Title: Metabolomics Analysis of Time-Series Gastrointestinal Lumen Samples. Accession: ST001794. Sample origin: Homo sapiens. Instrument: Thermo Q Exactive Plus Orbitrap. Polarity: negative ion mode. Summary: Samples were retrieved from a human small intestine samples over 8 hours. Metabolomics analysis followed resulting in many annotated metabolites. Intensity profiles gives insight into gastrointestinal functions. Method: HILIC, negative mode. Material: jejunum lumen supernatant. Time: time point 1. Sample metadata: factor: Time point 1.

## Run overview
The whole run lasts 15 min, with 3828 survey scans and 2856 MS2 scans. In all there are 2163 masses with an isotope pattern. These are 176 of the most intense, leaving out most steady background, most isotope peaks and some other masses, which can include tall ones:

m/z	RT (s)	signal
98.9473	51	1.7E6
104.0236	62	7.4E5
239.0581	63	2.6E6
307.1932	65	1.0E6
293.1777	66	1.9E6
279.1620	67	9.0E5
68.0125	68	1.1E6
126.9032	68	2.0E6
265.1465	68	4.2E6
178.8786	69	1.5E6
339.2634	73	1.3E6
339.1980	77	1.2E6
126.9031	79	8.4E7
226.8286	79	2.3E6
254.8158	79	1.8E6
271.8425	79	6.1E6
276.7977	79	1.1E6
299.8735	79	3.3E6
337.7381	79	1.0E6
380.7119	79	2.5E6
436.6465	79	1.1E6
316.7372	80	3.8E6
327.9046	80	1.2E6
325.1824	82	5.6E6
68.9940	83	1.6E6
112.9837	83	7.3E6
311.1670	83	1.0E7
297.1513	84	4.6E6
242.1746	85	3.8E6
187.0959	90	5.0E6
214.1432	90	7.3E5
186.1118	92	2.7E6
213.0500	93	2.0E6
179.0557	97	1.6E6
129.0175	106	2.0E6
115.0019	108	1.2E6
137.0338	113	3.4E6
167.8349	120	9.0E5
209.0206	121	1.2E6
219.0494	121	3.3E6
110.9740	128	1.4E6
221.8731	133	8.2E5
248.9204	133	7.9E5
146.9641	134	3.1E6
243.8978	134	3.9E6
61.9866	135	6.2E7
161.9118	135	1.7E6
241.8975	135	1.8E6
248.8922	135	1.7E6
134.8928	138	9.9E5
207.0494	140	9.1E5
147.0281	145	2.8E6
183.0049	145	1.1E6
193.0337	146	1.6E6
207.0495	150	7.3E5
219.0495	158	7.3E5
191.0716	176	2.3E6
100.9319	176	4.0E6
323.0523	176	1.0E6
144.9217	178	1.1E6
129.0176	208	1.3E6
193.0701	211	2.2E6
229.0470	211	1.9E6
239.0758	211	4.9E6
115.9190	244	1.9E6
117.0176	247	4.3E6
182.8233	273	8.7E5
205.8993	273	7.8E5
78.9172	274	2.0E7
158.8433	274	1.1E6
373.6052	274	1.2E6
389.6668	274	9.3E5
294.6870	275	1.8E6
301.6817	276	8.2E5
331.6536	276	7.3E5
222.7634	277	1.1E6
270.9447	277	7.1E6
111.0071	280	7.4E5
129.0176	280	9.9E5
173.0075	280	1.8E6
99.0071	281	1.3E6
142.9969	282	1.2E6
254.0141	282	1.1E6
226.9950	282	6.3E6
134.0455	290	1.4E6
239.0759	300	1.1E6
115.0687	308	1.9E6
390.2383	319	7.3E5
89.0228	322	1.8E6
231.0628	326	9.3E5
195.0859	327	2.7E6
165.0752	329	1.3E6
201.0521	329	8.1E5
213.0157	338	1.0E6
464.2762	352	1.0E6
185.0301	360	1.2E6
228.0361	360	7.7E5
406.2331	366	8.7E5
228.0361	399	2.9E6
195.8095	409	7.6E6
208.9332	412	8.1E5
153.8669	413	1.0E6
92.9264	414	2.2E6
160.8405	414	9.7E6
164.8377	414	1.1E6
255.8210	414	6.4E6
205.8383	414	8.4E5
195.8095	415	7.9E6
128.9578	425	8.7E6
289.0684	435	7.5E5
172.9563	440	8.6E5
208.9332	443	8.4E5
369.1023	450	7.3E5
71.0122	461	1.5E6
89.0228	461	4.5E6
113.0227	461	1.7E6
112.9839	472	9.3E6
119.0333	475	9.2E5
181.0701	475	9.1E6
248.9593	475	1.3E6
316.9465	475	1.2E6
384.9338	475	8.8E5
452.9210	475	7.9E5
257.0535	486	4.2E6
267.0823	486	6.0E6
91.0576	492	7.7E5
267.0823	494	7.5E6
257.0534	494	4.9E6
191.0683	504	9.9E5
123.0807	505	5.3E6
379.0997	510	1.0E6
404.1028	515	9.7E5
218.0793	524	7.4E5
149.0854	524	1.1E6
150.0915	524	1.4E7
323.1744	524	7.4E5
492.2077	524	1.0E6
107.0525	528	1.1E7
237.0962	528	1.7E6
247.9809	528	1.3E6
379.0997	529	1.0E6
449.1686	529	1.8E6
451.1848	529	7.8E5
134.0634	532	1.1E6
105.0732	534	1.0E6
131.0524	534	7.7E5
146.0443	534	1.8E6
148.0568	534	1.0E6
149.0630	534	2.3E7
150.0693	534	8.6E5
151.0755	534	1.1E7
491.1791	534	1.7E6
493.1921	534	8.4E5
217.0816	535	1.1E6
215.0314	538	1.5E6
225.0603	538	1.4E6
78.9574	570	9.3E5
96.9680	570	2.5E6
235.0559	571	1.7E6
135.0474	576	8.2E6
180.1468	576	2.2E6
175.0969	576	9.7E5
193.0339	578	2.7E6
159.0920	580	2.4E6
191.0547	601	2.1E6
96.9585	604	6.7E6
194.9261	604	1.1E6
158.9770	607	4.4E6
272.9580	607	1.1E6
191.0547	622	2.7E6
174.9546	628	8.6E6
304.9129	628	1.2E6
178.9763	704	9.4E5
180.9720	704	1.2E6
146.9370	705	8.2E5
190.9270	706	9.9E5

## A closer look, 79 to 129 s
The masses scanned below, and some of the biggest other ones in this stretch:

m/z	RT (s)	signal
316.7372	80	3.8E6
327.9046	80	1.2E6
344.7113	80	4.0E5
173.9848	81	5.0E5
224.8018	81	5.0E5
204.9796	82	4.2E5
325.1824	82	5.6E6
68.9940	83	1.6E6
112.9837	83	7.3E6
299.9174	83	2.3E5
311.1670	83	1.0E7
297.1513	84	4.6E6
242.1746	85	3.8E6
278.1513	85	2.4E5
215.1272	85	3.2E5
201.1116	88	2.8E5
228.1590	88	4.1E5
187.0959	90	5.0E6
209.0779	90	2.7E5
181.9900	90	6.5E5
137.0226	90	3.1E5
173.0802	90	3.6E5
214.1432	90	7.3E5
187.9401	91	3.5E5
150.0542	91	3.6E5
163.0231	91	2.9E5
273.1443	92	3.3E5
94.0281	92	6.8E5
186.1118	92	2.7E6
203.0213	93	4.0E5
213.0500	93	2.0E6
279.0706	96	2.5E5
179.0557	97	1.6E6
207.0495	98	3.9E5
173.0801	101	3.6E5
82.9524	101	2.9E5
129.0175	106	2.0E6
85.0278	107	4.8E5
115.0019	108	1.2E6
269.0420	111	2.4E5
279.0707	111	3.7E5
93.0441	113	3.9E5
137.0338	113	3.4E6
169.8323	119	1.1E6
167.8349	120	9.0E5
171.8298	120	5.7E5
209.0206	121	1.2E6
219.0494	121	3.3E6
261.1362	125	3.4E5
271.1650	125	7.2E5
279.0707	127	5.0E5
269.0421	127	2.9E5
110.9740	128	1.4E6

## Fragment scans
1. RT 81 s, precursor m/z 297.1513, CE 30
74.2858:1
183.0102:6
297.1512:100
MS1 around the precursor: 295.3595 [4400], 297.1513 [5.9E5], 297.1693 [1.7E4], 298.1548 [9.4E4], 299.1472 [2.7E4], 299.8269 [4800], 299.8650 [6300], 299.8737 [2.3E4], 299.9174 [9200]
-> C16H25O3S-; most likely C16H26O3S as [M-H]-. No structure assigned. (p = 0.93). Likely class: Benzene and substituted derivatives. A better scan would help confirm this.
Peak assignments:
  m/z 297.1512 C16H25O3S- (precursor)
  m/z 183.0102 C8H7O3S-
Chance of each structure for C16H26O3S [M-H]-:
  4-decan-3-ylbenzenesulfonic acid, CCCCCCCC(CC)c1ccc(S(=O)(=O)O)cc1: 0.17
  4-decan-2-ylbenzenesulfonic acid, CCCCCCCCC(C)c1ccc(S(=O)(=O)O)cc1: 0.06
  4-decylbenzenesulfonic acid, CCCCCCCCCCc1ccc(S(=O)(=O)O)cc1: 0.04
  4-decan-5-ylbenzenesulfonic acid, CCCCCC(CCCC)c1ccc(S(=O)(=O)O)cc1: 0.04
  C10-LAS, CCCCCCC(CCC)c1ccc(S(=O)(=O)O)cc1: 0.03
  other: 0.66

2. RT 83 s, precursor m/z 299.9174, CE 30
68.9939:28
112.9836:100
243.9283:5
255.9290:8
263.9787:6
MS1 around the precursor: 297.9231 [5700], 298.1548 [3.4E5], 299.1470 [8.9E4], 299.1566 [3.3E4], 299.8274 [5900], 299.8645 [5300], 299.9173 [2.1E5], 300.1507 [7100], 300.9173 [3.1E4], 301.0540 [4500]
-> Likely inorganic or metal-containing ion. (p = 0.80)

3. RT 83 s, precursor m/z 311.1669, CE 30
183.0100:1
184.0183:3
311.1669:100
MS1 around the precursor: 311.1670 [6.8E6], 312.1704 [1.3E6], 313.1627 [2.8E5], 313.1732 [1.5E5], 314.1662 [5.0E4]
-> C17H27O3S-; most likely C17H28O3S as [M-H]-. No structure assigned. (p = 0.93). Likely class: Benzene and substituted derivatives. A better scan would help confirm this.
Peak assignments:
  m/z 311.1669 C17H27O3S- (precursor)
  m/z 184.0183 C8H8O3S-•
  m/z 183.0100 C8H7O3S-
Chance of each structure for C17H28O3S [M-H]-:
  4-undecan-2-ylbenzenesulfonic acid, CCCCCCCCCC(C)c1ccc(S(=O)(=O)O)cc1: 0.17
  other: 0.83

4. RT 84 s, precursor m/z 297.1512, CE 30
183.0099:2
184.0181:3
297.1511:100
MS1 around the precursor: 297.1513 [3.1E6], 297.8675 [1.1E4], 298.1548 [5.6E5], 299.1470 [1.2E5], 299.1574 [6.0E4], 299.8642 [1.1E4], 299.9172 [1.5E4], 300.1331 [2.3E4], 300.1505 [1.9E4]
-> C16H25O3S-; most likely C16H26O3S as [M-H]-. No structure assigned. (p = 0.99). Likely class: Benzene and substituted derivatives.
Peak assignments:
  m/z 297.1511 C16H25O3S- (precursor)
  m/z 184.0181 C8H8O3S-•
  m/z 183.0099 C8H7O3S-
Chance of each structure for C16H26O3S [M-H]-:
  4-decan-2-ylbenzenesulfonic acid, CCCCCCCCC(C)c1ccc(S(=O)(=O)O)cc1: 0.23
  4-decan-3-ylbenzenesulfonic acid, CCCCCCCC(CC)c1ccc(S(=O)(=O)O)cc1: 0.06
  C10-LAS, CCCCCCC(CCC)c1ccc(S(=O)(=O)O)cc1: 0.04
  4-decan-5-ylbenzenesulfonic acid, CCCCCC(CCCC)c1ccc(S(=O)(=O)O)cc1: 0.04
  other: 0.63

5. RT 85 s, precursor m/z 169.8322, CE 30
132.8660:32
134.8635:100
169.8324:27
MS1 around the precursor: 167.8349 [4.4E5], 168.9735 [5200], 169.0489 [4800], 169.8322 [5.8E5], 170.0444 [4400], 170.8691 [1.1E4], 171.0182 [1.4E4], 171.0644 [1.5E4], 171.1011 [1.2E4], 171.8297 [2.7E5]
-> Likely inorganic or metal-containing ion. A better scan would help confirm this. (p = 0.78)

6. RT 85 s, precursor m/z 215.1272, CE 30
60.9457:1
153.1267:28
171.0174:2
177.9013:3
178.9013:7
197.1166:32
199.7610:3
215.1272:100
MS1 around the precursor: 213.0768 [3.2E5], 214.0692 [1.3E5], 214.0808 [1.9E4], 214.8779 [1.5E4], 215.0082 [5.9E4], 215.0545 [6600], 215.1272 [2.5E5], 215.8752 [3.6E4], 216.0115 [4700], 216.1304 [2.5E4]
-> C11H19O4-; most likely C11H20O4 as [M-H]-. No structure assigned. (p = 0.98). Likely class: Fatty Acyls.
Peak assignments:
  m/z 215.1272 C11H19O4- (precursor)
  m/z 197.1166 C11H17O3- (loss of H2O)
  m/z 153.1267 C10H17O- (loss of CH2O3)
Chance of each structure for C11H20O4 [M-H]-:
  Undecanedioic acid, O=C(O)CCCCCCCCCC(=O)O: 0.28
  other: 0.72

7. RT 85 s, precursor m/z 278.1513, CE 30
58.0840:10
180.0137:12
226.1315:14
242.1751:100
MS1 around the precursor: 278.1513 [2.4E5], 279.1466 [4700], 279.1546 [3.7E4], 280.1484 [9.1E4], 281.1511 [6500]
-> Tentative composition C13H25ClNO3-. A better scan would help confirm this. (p = 0.82).
Peak assignments:
  m/z 242.1751 C13H24NO3- (loss of HCl)

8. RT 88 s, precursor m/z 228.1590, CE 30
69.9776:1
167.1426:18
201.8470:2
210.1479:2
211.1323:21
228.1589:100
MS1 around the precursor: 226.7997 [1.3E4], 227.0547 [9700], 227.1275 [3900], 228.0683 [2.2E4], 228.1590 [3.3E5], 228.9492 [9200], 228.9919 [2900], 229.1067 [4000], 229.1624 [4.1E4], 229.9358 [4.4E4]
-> C12H22NO3-; most likely C12H23NO3 as [M-H]-. No structure assigned. (p = 0.99). Likely class: Fatty Acyls.
Peak assignments:
  m/z 228.1589 C12H22NO3- (precursor)
  m/z 211.1323 C12H19O3- (loss of NH3)
  m/z 210.1479 C12H20NO2- (loss of H2O)
  m/z 167.1426 C11H19O- (loss of CH3NO2)
Chance of each structure for C12H23NO3 [M-H]-:
  12-amino-12-oxododecanoic acid, NC(=O)CCCCCCCCCCC(=O)O (in silico): 0.12
  other: 0.88

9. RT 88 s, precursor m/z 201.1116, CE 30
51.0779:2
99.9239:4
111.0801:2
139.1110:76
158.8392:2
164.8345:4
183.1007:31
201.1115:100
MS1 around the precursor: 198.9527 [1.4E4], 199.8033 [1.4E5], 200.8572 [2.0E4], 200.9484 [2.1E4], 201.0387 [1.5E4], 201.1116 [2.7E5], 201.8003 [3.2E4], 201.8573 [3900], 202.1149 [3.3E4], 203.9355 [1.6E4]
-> Likely Sebacic acid, O=C(O)CCCCCCCCC(=O)O (C10H18O4, [M-H]-). (p = 0.81). Likely class: Fatty Acyls.
Peak assignments:
  m/z 201.1115 C10H17O4- (precursor)
  m/z 183.1007 C10H15O3- (loss of H2O)
  m/z 139.1110 C9H15O- (loss of CH2O3)
Chance of each structure for C10H18O4 [M-H]-:
  Sebacic acid, O=C(O)CCCCCCCCC(=O)O: 0.81
  other: 0.19

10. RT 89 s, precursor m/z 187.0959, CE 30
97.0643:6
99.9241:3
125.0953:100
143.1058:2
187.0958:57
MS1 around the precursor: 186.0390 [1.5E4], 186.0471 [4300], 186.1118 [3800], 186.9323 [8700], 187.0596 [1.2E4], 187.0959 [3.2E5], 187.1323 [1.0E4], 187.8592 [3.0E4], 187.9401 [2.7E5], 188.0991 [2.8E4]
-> [M-H]-, C9H16O4, O=C(O)CCCCCCCC(=O)O, Azelaic acid [level 2]. (Lipids and lipid-like molecules > Fatty Acyls).
Peak assignments:
  m/z 187.0958 C9H15O4- (precursor)
  m/z 143.1058 C8H15O2- (loss of CO2)
  m/z 125.0953 C8H13O- (loss of CH2O3)
  m/z 97.0643 C6H9O- (loss of C3H6O3)

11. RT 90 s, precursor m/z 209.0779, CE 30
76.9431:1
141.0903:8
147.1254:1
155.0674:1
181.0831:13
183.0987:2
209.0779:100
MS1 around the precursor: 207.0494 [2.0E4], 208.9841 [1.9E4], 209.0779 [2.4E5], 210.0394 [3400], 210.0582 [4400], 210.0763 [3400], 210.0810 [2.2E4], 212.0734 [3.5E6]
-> Comes out with scan 10, and together they fit one molecule, C9H16O4, as [M-H]- there and [M+Na-2H]- here. Likely Azelaic acid, O=C(O)CCCCCCCC(=O)O (C9H16O4, [M+Na-2H]-). (p = 0.82). Likely class: Fatty Acyls. This ion alone may not settle the call.
Peak assignments:
  m/z 209.0779 C9H14NaO4- (precursor)
  m/z 181.0831 C8H14NaO3- (loss of CO)
  m/z 155.0674 C6H12NaO3- (loss of C3H2O)
  m/z 141.0903 C8H13O2- (loss of CHNaO2)

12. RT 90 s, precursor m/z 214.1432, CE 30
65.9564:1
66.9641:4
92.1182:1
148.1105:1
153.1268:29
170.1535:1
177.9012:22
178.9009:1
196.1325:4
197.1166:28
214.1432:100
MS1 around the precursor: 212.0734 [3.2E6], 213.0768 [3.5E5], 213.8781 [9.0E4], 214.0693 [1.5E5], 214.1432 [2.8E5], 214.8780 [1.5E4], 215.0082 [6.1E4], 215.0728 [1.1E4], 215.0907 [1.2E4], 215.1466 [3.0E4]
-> C11H20NO3-; most likely C11H21NO3 as [M-H]-. No structure assigned. (p = 0.98). Likely class: Fatty Acyls.
Peak assignments:
  m/z 214.1432 C11H20NO3- (precursor)
  m/z 197.1166 C11H17O3- (loss of NH3)
  m/z 196.1325 C11H18NO2- (loss of H2O)
  m/z 170.1535 C10H20NO- (loss of CO2)
  m/z 153.1268 C10H17O- (loss of CH3NO2)
Chance of each structure for C11H21NO3 [M-H]-:
  11-amino-11-oxoundecanoic acid, NC(=O)CCCCCCCCCC(=O)O (in silico): 0.15
  other: 0.85

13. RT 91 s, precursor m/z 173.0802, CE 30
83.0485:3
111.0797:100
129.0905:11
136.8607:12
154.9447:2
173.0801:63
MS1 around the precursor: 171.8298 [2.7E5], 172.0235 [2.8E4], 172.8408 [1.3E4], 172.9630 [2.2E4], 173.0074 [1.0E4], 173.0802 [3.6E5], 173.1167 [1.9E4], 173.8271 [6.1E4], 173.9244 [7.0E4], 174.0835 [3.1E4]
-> Suberic acid, C8H14O4, [M-H]-, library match (level 2). SMILES O=C(O)CCCCCCC(=O)O In shorthand, FA 8:1;O2. Class: Fatty Acyls.
Peak assignments:
  m/z 173.0801 C8H13O4- (precursor)
  m/z 129.0905 C7H13O2- (loss of CO2)
  m/z 111.0797 C7H11O- (loss of CH2O3)
  m/z 83.0485 C5H7O- (loss of C3H6O3)

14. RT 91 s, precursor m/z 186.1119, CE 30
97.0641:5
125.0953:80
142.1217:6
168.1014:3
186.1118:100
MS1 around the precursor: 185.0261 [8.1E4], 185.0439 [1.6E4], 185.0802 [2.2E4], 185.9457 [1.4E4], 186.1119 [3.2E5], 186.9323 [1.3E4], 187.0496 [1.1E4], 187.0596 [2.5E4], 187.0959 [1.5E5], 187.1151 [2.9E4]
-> Tentatively 9-amino-9-oxononanoic acid, NC(=O)CCCCCCCC(=O)O (C9H17NO3, [M-H]-). (p = 0.62). Likely class: Fatty Acyls.
Peak assignments:
  m/z 186.1118 C9H16NO3- (precursor)
  m/z 142.1217 C8H16NO- (loss of CO2)
  m/z 125.0953 C8H13O- (loss of CH3NO2)
  m/z 97.0641 C6H9O- (loss of C3H7NO2)
Chance of each structure for C9H17NO3 [M-H]-:
  9-amino-9-oxononanoic acid, NC(=O)CCCCCCCC(=O)O: 0.62
  8-amino-2-methyl-8-oxooctanoic acid, CC(CCCCCC(N)=O)C(=O)O: 0.04
  other: 0.34

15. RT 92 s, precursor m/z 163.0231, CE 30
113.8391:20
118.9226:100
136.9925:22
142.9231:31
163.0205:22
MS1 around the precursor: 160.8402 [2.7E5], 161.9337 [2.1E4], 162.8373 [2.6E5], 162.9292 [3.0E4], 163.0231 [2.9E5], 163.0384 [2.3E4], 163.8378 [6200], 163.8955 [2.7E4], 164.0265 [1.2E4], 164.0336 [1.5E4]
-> Likely inorganic or metal-containing ion. (p = 0.65) The spectrum may be mixed.

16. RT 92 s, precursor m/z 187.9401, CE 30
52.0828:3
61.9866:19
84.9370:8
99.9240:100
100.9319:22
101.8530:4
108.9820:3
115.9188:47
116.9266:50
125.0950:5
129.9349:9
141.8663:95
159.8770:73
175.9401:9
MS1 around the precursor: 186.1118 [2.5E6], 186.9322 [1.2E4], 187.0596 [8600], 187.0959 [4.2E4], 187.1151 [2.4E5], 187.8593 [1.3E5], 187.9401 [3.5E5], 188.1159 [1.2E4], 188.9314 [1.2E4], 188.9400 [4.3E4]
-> Likely inorganic or metal-containing ion. (p = 0.80)

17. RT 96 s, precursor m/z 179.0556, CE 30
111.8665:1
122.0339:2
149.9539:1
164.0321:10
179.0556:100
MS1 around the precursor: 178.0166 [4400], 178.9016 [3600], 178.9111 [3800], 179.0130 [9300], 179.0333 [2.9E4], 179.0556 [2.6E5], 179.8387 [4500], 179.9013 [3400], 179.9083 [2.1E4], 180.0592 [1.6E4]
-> C7H7N4O2-; most likely C7H8N4O2 as [M-H]-. No structure assigned. A better scan would help confirm this. (p = 0.83).
Peak assignments:
  m/z 179.0556 C7H7N4O2- (precursor)
  m/z 164.0321 C6H4N4O2-•
  m/z 122.0339 C5H4N3O- (loss of C2H3NO)
Chance of each structure for C7H8N4O2 [M-H]-:
  Theophylline, Cn1c(=O)c2[nH]cnc2n(C)c1=O: 0.19
  1,9-dimethyl-7H-purine-6,8-dione, Cn1cnc2c([nH]c(=O)n2C)c1=O: 0.07
  Paraxanthine, Cn1c(O)nc2ncn(C)c2c1=O: 0.05
  1,7-dimethyl-9H-purine-6,8-dione, Cn1cnc2[nH]c(=O)n(C)c2c1=O: 0.03
  other: 0.66

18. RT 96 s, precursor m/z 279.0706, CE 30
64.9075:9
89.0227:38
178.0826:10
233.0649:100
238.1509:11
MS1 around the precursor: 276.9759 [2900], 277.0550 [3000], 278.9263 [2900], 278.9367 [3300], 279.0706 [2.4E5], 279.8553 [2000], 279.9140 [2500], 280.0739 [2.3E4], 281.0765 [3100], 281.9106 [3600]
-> The ion is C10H15O9-. (p = 0.93).
Peak assignments:
  m/z 233.0649 C9H13O7- (loss of CH2O2)
  m/z 89.0227 C3H5O3-

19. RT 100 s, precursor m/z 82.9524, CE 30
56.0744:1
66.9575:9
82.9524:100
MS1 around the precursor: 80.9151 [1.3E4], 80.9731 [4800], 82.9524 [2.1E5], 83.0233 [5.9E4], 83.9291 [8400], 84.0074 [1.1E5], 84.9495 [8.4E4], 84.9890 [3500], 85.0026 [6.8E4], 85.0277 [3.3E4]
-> Likely inorganic or metal-containing ion. A better scan would help confirm this. (p = 0.76)

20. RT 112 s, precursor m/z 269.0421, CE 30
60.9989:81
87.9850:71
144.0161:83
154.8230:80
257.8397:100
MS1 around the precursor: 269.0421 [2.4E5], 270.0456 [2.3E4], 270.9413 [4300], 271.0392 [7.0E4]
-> Likely inorganic or metal-containing ion. (p = 0.65)

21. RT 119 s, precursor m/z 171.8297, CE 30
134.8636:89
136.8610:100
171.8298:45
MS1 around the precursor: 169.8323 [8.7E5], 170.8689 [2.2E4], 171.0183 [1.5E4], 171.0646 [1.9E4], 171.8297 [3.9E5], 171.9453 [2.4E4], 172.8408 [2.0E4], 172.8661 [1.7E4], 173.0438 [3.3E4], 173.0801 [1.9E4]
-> Likely inorganic or metal-containing ion. A better scan would help confirm this. (p = 0.78)

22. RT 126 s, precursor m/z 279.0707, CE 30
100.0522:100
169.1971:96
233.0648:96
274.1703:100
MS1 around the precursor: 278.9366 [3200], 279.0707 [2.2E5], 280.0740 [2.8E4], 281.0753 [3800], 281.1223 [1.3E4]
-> Tentative composition C10H15O9-. A better scan would help confirm this. Some main peaks are unassigned, so the spectrum may be mixed.

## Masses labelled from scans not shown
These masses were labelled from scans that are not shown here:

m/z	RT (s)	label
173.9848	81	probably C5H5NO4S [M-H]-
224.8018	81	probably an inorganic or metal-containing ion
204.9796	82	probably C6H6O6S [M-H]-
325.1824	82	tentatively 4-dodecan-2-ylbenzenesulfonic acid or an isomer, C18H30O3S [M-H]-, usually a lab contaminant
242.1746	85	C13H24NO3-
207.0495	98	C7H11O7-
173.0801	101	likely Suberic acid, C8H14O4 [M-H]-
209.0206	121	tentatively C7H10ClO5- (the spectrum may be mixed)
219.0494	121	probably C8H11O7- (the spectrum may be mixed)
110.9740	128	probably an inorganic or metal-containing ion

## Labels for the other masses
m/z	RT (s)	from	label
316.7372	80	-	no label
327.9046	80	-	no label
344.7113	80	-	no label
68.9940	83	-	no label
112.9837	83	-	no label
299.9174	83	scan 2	probably an inorganic or metal-containing ion
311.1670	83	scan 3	probably C17H28O3S [M-H]-
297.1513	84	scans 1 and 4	probably C16H26O3S [M-H]-
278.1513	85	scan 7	tentatively C13H25ClNO3-
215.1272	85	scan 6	probably C11H20O4 [M-H]-
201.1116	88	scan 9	likely Sebacic acid, C10H18O4 [M-H]-
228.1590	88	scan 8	probably C12H23NO3 [M-H]-
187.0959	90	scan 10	putatively Azelaic acid, C9H16O4 [M-H]-
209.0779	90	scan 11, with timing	probably [M+Na-2H]- of the molecule that gives 187.0959 (putatively Azelaic acid)
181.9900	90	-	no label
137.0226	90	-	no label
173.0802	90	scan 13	putatively Suberic acid, C8H14O4 [M-H]-
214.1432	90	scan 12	probably C11H21NO3 [M-H]-
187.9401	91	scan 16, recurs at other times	probably an inorganic or metal-containing ion (perhaps background, or a peak's tail)
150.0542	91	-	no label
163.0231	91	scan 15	probably an inorganic or metal-containing ion
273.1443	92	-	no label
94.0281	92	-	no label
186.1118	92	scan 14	tentatively 9-amino-9-oxononanoic acid, C9H17NO3 [M-H]-
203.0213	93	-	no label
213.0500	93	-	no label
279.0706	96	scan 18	C10H15O9-
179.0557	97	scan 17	probably C7H8N4O2 [M-H]-
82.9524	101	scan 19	probably an inorganic or metal-containing ion
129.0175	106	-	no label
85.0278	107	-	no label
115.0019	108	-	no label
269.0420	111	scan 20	probably an inorganic or metal-containing ion
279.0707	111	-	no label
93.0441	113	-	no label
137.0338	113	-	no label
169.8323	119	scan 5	probably an inorganic or metal-containing ion
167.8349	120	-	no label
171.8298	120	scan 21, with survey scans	probably an isotope peak of 169.8323
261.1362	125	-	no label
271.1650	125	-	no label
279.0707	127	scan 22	tentatively C10H15O9- (the spectrum may be mixed)
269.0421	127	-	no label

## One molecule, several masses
- At 90 s, 2 masses probably come from one molecule, putatively Azelaic acid (C9H16O4): 187.0959 [M-H]- and 209.0779 [M+Na-2H]-.